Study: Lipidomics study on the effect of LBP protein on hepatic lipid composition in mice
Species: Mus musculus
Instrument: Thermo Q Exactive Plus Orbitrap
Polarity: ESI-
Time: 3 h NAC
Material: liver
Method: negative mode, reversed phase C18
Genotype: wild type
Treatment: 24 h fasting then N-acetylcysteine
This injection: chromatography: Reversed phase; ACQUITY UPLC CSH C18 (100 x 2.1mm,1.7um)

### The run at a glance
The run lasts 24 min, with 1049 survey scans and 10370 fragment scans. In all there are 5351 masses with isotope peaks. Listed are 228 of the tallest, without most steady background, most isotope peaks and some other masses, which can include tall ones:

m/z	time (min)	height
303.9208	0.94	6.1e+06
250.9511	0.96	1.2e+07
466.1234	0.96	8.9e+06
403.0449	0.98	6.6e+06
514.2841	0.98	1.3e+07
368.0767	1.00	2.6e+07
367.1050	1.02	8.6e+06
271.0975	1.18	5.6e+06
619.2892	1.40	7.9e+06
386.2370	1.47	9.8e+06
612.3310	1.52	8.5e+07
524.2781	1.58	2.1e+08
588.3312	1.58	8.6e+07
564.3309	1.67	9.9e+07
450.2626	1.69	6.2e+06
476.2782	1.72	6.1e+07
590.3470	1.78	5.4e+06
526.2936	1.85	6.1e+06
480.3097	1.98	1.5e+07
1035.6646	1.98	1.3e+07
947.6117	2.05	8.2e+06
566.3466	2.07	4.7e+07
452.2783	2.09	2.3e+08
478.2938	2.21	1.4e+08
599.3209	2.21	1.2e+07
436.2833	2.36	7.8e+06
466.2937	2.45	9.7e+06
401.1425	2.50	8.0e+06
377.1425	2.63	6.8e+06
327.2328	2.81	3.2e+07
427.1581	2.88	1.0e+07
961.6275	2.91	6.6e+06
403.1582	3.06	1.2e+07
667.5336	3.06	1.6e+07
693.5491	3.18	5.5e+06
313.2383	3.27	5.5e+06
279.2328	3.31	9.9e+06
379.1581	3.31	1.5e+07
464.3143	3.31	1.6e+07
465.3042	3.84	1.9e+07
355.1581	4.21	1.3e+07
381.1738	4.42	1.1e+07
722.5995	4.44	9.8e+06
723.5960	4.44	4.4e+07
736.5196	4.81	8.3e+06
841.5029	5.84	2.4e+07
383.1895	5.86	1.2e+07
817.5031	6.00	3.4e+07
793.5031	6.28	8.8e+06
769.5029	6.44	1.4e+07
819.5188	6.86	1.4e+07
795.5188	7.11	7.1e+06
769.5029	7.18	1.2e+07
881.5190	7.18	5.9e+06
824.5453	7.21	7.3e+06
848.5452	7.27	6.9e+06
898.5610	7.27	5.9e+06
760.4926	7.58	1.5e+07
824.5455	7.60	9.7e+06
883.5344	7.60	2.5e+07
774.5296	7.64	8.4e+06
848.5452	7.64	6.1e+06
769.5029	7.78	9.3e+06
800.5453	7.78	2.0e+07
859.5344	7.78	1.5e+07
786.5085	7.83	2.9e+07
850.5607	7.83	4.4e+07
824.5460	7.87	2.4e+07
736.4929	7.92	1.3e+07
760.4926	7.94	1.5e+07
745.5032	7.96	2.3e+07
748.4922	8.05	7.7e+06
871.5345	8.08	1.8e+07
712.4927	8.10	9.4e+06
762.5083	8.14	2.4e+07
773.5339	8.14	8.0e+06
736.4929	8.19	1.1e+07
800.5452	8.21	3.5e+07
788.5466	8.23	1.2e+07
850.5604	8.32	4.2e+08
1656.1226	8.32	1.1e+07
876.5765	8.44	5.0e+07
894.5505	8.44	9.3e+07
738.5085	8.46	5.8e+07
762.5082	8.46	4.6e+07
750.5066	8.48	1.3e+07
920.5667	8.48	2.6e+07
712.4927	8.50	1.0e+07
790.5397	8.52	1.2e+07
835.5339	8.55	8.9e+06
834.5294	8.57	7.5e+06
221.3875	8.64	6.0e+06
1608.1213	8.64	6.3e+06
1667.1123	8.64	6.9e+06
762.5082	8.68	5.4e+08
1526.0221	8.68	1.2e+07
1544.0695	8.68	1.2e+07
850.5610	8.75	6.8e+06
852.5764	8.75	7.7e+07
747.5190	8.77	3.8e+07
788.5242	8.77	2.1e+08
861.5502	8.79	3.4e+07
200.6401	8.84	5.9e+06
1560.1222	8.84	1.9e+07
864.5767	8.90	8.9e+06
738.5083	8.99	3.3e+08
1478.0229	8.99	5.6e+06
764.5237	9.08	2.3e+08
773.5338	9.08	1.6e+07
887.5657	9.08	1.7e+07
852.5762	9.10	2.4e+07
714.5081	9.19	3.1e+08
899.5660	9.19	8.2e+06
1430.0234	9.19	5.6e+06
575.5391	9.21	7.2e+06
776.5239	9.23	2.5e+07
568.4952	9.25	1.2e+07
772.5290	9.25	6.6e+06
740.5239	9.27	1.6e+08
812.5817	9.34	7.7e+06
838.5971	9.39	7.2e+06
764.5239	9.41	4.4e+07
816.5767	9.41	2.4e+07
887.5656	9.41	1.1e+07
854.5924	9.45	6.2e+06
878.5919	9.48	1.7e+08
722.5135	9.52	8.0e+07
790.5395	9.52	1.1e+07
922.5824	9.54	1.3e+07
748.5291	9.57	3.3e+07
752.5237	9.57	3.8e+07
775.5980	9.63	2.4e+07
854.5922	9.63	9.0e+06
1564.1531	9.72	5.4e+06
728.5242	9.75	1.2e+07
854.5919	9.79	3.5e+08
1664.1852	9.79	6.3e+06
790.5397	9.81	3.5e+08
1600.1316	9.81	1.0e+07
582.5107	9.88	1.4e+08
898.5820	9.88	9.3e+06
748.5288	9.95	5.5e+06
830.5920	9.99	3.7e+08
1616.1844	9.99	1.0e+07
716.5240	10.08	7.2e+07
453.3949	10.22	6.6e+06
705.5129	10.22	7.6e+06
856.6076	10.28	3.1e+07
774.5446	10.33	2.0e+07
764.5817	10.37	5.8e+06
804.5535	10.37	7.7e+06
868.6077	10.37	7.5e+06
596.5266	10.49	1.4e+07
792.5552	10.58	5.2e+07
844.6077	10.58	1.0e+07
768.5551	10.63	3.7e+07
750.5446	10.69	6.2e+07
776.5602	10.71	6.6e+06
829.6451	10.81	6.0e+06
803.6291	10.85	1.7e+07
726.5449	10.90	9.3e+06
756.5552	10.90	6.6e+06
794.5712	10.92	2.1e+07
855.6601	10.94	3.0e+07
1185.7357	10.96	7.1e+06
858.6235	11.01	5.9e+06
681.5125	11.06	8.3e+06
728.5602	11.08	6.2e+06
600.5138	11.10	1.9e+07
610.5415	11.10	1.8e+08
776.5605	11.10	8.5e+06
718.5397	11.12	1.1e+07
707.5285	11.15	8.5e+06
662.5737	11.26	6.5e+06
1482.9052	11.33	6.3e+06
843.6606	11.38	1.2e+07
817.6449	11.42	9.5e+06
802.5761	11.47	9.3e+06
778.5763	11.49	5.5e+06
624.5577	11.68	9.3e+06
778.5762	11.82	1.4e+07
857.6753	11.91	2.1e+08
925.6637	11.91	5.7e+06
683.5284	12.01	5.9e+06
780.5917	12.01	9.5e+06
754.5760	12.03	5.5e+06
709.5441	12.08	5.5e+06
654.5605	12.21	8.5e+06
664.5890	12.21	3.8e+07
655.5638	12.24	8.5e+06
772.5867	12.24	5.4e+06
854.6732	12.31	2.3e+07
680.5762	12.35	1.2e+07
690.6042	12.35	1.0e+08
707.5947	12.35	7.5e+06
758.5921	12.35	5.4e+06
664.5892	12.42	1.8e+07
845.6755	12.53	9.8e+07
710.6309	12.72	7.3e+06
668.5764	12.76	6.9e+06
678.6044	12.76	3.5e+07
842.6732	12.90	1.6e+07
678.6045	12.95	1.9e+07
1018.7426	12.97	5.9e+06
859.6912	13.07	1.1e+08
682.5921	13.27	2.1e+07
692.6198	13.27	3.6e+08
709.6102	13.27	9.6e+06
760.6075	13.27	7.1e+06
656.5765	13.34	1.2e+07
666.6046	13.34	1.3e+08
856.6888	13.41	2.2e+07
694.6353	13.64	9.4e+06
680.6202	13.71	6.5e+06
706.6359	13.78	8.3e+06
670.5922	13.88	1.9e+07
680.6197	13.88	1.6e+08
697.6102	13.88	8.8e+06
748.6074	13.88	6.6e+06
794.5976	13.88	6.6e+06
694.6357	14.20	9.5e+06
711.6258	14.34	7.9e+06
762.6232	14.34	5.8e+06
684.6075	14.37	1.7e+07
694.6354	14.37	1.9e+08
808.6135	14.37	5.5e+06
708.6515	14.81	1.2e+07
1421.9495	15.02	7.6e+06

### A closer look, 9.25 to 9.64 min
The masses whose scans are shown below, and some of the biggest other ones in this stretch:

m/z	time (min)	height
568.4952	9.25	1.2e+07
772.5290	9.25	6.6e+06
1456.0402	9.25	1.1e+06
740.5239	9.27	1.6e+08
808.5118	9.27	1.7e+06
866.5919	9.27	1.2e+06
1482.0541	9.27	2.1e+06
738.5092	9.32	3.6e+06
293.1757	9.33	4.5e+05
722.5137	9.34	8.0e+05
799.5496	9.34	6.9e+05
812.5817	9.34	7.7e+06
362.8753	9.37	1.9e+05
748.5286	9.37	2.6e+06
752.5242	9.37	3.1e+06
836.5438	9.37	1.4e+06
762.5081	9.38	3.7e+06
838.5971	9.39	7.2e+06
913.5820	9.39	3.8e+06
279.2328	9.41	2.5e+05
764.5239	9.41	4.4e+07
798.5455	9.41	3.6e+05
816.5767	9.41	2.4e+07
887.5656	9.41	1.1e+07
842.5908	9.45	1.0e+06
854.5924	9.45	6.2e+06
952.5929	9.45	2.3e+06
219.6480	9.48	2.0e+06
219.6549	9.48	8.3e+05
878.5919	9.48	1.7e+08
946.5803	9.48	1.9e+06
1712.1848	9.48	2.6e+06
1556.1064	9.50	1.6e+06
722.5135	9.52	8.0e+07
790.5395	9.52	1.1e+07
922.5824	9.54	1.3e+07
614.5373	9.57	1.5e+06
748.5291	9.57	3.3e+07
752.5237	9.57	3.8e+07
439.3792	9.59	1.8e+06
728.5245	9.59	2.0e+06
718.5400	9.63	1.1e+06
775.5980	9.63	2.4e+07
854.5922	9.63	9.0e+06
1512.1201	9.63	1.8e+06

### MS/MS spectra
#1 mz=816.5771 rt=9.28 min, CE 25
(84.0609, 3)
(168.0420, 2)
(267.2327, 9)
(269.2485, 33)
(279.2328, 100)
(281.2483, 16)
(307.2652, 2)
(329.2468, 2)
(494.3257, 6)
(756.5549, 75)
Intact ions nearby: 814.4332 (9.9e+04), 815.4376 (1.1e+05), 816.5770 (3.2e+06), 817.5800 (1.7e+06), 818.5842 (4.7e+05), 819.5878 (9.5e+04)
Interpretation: phosphatidylcholine; PC 17:0_18:2; C43H82NO8P; [M+HCOO]-.
Annotated peaks: 756.5549 = C42H79NO8P- loss of C2H4O2 | 494.3257 = C24H49NO7P- | 281.2483 = C18H33O2- | 279.2328 = C18H31O2- | 269.2485 = C17H33O2- | 267.2327 = C17H31O2-

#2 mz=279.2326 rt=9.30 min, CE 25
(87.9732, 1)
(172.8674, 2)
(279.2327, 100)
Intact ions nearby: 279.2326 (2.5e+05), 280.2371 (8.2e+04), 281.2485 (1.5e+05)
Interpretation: Best ion formula, uncertain: C18H31O2-. A better scan would help confirm this.

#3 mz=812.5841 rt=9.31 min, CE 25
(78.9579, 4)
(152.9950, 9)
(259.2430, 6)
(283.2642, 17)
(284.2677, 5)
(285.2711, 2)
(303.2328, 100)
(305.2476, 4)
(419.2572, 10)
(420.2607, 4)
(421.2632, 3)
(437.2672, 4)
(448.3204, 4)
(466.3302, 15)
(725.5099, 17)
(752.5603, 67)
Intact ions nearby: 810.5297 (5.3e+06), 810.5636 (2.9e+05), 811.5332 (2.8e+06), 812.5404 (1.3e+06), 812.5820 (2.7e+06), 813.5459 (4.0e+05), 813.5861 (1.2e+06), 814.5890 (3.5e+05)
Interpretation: Ion C45H83NO9P-, likely [M+HCOO]- of C44H82NO7P; structure open. Estimated probability 0.95. Likely class: Glycerophospholipids.
Annotated peaks: 752.5603 = C43H79NO7P- loss of C2H4O2 | 725.5099 = C41H74O8P- loss of C4H9NO | 466.3302 = C23H49NO6P- | 448.3204 = C23H47NO5P- | 437.2672 = C21H42O7P- | 419.2572 = C21H40O6P- | 305.2476 = C20H33O2- | 303.2328 = C20H31O2- | 283.2642 = C18H35O2- | 259.2430 = C19H31- | 152.9950 = C3H6O5P-

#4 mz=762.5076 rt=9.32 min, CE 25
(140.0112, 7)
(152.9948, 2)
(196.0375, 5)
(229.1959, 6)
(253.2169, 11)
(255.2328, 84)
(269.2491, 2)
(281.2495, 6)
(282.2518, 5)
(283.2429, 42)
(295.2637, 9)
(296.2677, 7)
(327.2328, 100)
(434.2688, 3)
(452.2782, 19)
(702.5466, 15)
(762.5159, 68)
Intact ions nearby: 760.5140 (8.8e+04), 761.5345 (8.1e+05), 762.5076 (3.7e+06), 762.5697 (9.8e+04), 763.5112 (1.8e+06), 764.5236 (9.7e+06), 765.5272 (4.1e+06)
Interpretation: The fragments point to phosphatidylethanolamine: PE 16:0_22:6, C43H74NO8P, [M-H]-.
Annotated peaks: 762.5159 = C43H73NO8P- precursor | 452.2782 = C21H43NO7P- | 327.2328 = C22H31O2- | 295.2637 = C19H35O2- | 283.2429 = C21H31- | 255.2328 = C16H31O2- | 253.2169 = C16H29O2- | 229.1959 = C17H25- | 196.0375 = C5H11NO5P- | 140.0112 = C2H7NO4P-

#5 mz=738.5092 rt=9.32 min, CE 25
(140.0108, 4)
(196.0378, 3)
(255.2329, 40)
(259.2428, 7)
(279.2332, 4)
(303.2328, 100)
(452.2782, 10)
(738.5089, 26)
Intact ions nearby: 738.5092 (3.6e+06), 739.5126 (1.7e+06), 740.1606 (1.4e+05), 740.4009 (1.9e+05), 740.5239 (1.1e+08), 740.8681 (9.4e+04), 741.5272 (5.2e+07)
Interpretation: phosphatidylethanolamine; PE 16:0_20:4; C41H74NO8P; [M-H]-.
Annotated peaks: 738.5089 = C41H73NO8P- precursor | 452.2782 = C21H43NO7P- | 303.2328 = C20H31O2- | 259.2428 = C19H31- | 255.2329 = C16H31O2-

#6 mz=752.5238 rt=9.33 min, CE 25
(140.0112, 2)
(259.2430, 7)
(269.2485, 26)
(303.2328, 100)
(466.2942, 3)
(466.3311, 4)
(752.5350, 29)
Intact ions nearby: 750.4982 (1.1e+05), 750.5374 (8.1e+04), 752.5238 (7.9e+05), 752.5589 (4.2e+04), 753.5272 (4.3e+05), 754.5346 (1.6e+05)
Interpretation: PE 17:0_20:4, C42H76NO8P, [M-H]-; phosphatidylethanolamine by its class-specific fragments.
Annotated peaks: 466.3311 = C23H49NO6P- | 303.2328 = C20H31O2- | 269.2485 = C17H33O2- | 259.2430 = C19H31-

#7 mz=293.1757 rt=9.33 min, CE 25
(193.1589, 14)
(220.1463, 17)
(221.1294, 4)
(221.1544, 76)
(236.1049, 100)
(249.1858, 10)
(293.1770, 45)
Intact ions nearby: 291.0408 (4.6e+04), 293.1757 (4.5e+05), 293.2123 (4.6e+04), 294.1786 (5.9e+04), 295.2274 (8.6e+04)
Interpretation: Ion C17H25O4-, likely [M-H]- of C17H26O4; structure open. Estimated probability 0.98.
Candidates for C17H26O4 [M-H]-, with the chance of each: 0.36 CC(C)(C)C1=CC(O)(CCC(=O)O)C=C(C(C)(C)C)C1=O | 0.04 CCOC(=O)C1=CC(O)(C(C)(C)C)C(=O)C(C(C)(C)C)=C1 | 0.04 (3,5-ditert-butyl-4-hydroxyphenyl) 3-hydroxypropanoate, CC(C)(C)c1cc(OC(=O)CCO)cc(C(C)(C)C)c1O | 0.56 other
Annotated peaks: 293.1770 = C17H25O4- precursor | 249.1858 = C16H25O2- loss of CO2 | 236.1049 = C13H16O4-• | 221.1544 = C14H21O2- loss of C3H4O2 | 220.1463 = C14H20O2-• | 193.1589 = C13H21O-

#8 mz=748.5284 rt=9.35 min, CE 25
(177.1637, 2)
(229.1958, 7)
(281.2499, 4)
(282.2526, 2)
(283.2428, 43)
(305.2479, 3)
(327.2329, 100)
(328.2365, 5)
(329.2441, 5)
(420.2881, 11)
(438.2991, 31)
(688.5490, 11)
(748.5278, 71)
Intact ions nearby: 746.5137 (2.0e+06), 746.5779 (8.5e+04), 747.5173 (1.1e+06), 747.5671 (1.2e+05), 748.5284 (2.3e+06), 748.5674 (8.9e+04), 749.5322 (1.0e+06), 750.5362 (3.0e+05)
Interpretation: Ion C43H75NO7P-, likely [M-H]- of C43H76NO7P; structure open. Estimated probability 0.96. Likely class: Glycerophospholipids.
Annotated peaks: 748.5278 = C43H75NO7P- precursor | 438.2991 = C21H45NO6P- | 420.2881 = C21H43NO5P- | 327.2329 = C22H31O2- | 283.2428 = C21H31- | 229.1958 = C17H25-

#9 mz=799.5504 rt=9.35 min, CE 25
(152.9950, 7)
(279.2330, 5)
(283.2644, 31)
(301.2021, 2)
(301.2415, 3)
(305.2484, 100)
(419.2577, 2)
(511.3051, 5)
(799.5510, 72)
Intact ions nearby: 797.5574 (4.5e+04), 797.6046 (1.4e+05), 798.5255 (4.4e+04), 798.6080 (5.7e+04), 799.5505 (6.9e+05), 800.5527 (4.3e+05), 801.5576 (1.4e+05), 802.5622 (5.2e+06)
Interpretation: phosphatidylglycerol (or its isomer BMP); PG 18:0_20:3; C44H81O10P; [M-H]-. Chain lengths come from the fragments; sn-positions and double-bond positions are open.
Annotated peaks: 799.5510 = C44H80O10P- precursor | 511.3051 = C24H48O9P- | 305.2484 = C20H33O2- | 283.2644 = C18H35O2- | 279.2330 = C18H31O2- | 152.9950 = C3H6O5P-

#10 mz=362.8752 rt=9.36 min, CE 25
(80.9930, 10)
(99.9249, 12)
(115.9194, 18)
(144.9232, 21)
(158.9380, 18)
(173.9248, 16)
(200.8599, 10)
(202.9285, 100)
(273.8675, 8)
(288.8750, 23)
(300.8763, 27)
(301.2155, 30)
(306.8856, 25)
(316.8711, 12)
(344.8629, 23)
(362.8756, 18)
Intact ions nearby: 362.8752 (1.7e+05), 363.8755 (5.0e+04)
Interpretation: Reads as inorganic or metal-containing ion. Estimated probability 0.80.

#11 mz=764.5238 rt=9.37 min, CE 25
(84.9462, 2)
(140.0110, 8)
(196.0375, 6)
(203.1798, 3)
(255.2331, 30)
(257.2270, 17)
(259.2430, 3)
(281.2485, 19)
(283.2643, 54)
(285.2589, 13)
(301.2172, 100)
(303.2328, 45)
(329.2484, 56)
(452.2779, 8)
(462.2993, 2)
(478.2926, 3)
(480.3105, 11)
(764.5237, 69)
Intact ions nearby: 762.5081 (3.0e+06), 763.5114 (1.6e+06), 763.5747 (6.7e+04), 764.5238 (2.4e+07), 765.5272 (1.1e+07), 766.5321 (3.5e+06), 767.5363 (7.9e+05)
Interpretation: PE 38:5, C43H76NO8P, [M-H]-; phosphatidylethanolamine by its class-specific fragments.
Annotated peaks: 764.5237 = C43H75NO8P- precursor | 480.3105 = C23H47NO7P- | 452.2779 = C21H43NO7P- | 329.2484 = C22H33O2- | 303.2328 = C20H31O2- | 301.2172 = C20H29O2- | 285.2589 = C21H33- | 283.2643 = C18H35O2- | 281.2485 = C18H33O2- | 257.2270 = C19H29- | 255.2331 = C16H31O2- | 196.0375 = C5H11NO5P- | 140.0110 = C2H7NO4P-

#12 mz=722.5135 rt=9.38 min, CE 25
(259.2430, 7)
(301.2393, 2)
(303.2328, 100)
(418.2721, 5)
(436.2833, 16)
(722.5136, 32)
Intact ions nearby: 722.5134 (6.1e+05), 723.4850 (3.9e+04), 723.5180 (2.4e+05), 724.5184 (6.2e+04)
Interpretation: Ion C41H73NO7P-, likely [M-H]- of C41H74NO7P; structure open. Estimated probability 0.99. Likely class: Glycerophospholipids.
Annotated peaks: 722.5136 = C41H73NO7P- precursor | 436.2833 = C21H43NO6P- | 418.2721 = C21H41NO5P- | 303.2328 = C20H31O2- | 259.2430 = C19H31-

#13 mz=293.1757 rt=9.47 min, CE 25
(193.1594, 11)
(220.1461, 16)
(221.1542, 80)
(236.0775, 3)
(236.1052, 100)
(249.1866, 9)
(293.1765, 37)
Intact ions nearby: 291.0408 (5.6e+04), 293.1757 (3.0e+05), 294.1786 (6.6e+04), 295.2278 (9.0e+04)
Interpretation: Composition C17H25O4-; not identified further. Estimated probability 1.00.
Annotated peaks: 293.1765 = C17H25O4- precursor | 249.1866 = C16H25O2- loss of CO2 | 236.1052 = C13H16O4-• | 221.1542 = C14H21O2- loss of C3H4O2 | 220.1461 = C14H20O2-• | 193.1594 = C13H21O-

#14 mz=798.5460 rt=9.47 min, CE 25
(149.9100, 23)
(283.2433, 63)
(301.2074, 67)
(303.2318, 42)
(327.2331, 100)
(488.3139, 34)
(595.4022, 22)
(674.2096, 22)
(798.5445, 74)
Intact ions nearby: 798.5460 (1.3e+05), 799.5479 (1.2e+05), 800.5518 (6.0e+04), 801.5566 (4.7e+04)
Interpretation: Ion C47H77NO7P-, likely [M-H]- of C47H78NO7P; structure open. A better scan would help confirm this. Estimated probability 0.75.
Annotated peaks: 798.5445 = C47H77NO7P- precursor | 488.3139 = C25H47NO6P- | 327.2331 = C22H31O2- | 303.2318 = C20H31O2- | 283.2433 = C21H31-

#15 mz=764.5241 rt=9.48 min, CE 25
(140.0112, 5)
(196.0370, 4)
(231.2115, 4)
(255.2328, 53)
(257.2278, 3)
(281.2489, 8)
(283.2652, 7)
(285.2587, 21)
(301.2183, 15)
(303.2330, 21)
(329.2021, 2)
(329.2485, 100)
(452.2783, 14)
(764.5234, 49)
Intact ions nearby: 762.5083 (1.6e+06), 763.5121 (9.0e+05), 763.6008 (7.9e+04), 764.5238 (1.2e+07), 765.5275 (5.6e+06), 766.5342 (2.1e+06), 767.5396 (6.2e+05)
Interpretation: PE 16:0_22:5, C43H76NO8P, [M-H]-; phosphatidylethanolamine by its class-specific fragments.
Annotated peaks: 764.5234 = C43H75NO8P- precursor | 452.2783 = C21H43NO7P- | 329.2485 = C22H33O2- | 303.2330 = C20H31O2- | 285.2587 = C21H33- | 281.2489 = C18H33O2- | 255.2328 = C16H31O2- | 231.2115 = C17H27- | 196.0370 = C5H11NO5P- | 140.0112 = C2H7NO4P-

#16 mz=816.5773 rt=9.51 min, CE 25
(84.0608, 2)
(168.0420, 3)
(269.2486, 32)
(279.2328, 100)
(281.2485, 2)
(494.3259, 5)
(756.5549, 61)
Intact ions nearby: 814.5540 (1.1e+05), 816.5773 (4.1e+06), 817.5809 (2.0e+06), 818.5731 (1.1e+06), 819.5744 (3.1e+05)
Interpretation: PC 17:0_18:2, C43H82NO8P, [M+HCOO]-; phosphatidylcholine by its class-specific fragments.
Annotated peaks: 756.5549 = C42H79NO8P- loss of C2H4O2 | 494.3259 = C24H49NO7P- | 279.2328 = C18H31O2- | 269.2486 = C17H33O2-

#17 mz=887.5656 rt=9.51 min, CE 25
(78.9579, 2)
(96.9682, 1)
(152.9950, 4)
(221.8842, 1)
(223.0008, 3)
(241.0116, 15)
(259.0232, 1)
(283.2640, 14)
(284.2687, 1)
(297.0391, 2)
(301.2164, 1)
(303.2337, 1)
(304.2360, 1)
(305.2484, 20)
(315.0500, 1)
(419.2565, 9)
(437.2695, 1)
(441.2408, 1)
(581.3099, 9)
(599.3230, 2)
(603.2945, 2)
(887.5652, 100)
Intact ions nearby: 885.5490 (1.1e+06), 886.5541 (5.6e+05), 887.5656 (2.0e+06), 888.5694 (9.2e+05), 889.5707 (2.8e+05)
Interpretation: [M-H]- of PI 18:0_20:3, C47H85O13P (rule-based lipid annotation). Double-bond positions are not determined.
Annotated peaks: 887.5652 = C47H84O13P- precursor | 603.2945 = C29H48O11P- | 581.3099 = C27H50O11P- | 441.2408 = C23H38O6P- | 419.2565 = C21H40O6P- | 305.2484 = C20H33O2- | 303.2337 = C20H31O2- | 301.2164 = C20H29O2- | 283.2640 = C18H35O2- | 259.0232 = C6H12O9P- | 241.0116 = C6H10O8P- | 223.0008 = C6H8O7P- | 152.9950 = C3H6O5P-

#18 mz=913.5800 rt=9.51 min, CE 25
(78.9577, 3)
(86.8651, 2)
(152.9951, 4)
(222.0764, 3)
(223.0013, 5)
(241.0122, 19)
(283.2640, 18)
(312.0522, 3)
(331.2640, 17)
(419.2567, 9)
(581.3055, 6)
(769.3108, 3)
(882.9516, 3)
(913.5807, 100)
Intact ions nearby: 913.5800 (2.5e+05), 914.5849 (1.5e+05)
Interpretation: [M-H]- of PI 18:0_22:4, C49H87O13P (rule-based lipid annotation). Double-bond positions are not determined.
Annotated peaks: 913.5807 = C49H86O13P- precursor | 419.2567 = C21H40O6P- | 331.2640 = C22H35O2- | 283.2640 = C18H35O2- | 241.0122 = C6H10O8P- | 223.0013 = C6H8O7P- | 152.9951 = C3H6O5P-

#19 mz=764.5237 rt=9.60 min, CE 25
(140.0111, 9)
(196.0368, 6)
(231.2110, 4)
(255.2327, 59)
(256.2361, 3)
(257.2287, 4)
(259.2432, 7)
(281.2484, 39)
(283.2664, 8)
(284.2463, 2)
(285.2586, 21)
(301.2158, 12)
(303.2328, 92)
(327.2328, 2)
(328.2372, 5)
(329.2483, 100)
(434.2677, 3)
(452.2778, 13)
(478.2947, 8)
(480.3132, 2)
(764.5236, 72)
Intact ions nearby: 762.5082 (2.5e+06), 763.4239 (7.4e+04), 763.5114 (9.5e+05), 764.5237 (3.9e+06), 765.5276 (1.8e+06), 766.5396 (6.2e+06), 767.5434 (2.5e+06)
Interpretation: [M-H]- of PE 38:5, C43H76NO8P (rule-based lipid annotation).
Annotated peaks: 764.5236 = C43H75NO8P- precursor | 478.2947 = C23H45NO7P- | 452.2778 = C21H43NO7P- | 329.2483 = C22H33O2- | 303.2328 = C20H31O2- | 285.2586 = C21H33- | 281.2484 = C18H33O2- | 259.2432 = C19H31- | 255.2327 = C16H31O2- | 231.2110 = C17H27- | 140.0111 = C2H7NO4P-

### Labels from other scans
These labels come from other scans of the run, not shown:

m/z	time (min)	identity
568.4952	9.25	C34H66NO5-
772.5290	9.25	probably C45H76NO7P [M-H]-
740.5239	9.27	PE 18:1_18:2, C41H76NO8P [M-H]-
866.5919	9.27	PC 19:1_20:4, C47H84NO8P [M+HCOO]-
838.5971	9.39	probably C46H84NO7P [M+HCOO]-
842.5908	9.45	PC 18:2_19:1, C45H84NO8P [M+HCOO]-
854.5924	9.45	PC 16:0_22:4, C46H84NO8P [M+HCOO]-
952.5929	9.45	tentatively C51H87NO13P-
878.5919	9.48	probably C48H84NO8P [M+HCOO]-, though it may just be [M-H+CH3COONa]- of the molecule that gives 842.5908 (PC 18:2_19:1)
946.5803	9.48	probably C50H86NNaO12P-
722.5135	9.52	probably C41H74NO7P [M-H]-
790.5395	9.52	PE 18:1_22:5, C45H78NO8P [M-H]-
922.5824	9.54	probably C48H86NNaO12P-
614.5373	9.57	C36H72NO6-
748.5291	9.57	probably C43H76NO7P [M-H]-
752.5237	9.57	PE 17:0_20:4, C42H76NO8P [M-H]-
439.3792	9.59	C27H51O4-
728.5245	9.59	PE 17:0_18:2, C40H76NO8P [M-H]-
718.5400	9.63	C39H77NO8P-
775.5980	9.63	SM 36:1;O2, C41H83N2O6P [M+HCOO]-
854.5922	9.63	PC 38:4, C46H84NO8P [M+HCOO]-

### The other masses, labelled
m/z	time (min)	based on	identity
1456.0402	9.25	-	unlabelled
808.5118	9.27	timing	probably [M-H+HCOONa]- of the molecule that gives 740.5239 (PE 18:1_18:2)
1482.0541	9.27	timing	probably [2M-H]- of the molecule that gives 740.5239 (PE 18:1_18:2)
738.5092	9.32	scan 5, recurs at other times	PE 16:0_20:4, C41H74NO8P [M-H]- (perhaps background, or a peak's tail)
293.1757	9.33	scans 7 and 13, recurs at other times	probably C17H26O4 [M-H]- (perhaps background, or a peak's tail)
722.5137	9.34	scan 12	probably C41H74NO7P [M-H]-
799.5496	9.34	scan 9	PG 18:0_20:3 or its isomer BMP, C44H81O10P [M-H]-
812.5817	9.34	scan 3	probably C44H82NO7P [M+HCOO]-
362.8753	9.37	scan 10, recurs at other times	probably an inorganic or metal-containing ion (perhaps background, or a peak's tail)
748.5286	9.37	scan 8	probably C43H76NO7P [M-H]-
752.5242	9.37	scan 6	PE 17:0_20:4, C42H76NO8P [M-H]-
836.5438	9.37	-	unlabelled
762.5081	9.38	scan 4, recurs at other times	PE 16:0_22:6, C43H74NO8P [M-H]- (perhaps background, or a peak's tail)
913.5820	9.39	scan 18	PI 18:0_22:4, C49H87O13P [M-H]-
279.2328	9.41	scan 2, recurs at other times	tentatively C18H31O2- (perhaps background, or a peak's tail)
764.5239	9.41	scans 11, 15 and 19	PE 38:5, C43H76NO8P [M-H]-
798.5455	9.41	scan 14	probably C47H78NO7P [M-H]-
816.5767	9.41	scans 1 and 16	PC 17:0_18:2, C43H82NO8P [M+HCOO]-
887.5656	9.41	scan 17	PI 18:0_20:3, C47H85O13P [M-H]-
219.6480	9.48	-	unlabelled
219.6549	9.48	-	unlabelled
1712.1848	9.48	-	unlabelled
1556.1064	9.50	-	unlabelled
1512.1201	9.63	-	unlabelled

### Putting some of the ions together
- At 9.27 min, 3 masses probably come from one molecule, PE 18:1_18:2 (C41H76NO8P): 740.5239 [M-H]-, 808.5118 [M-H+HCOONa]- and 1482.0541 [2M-H]-.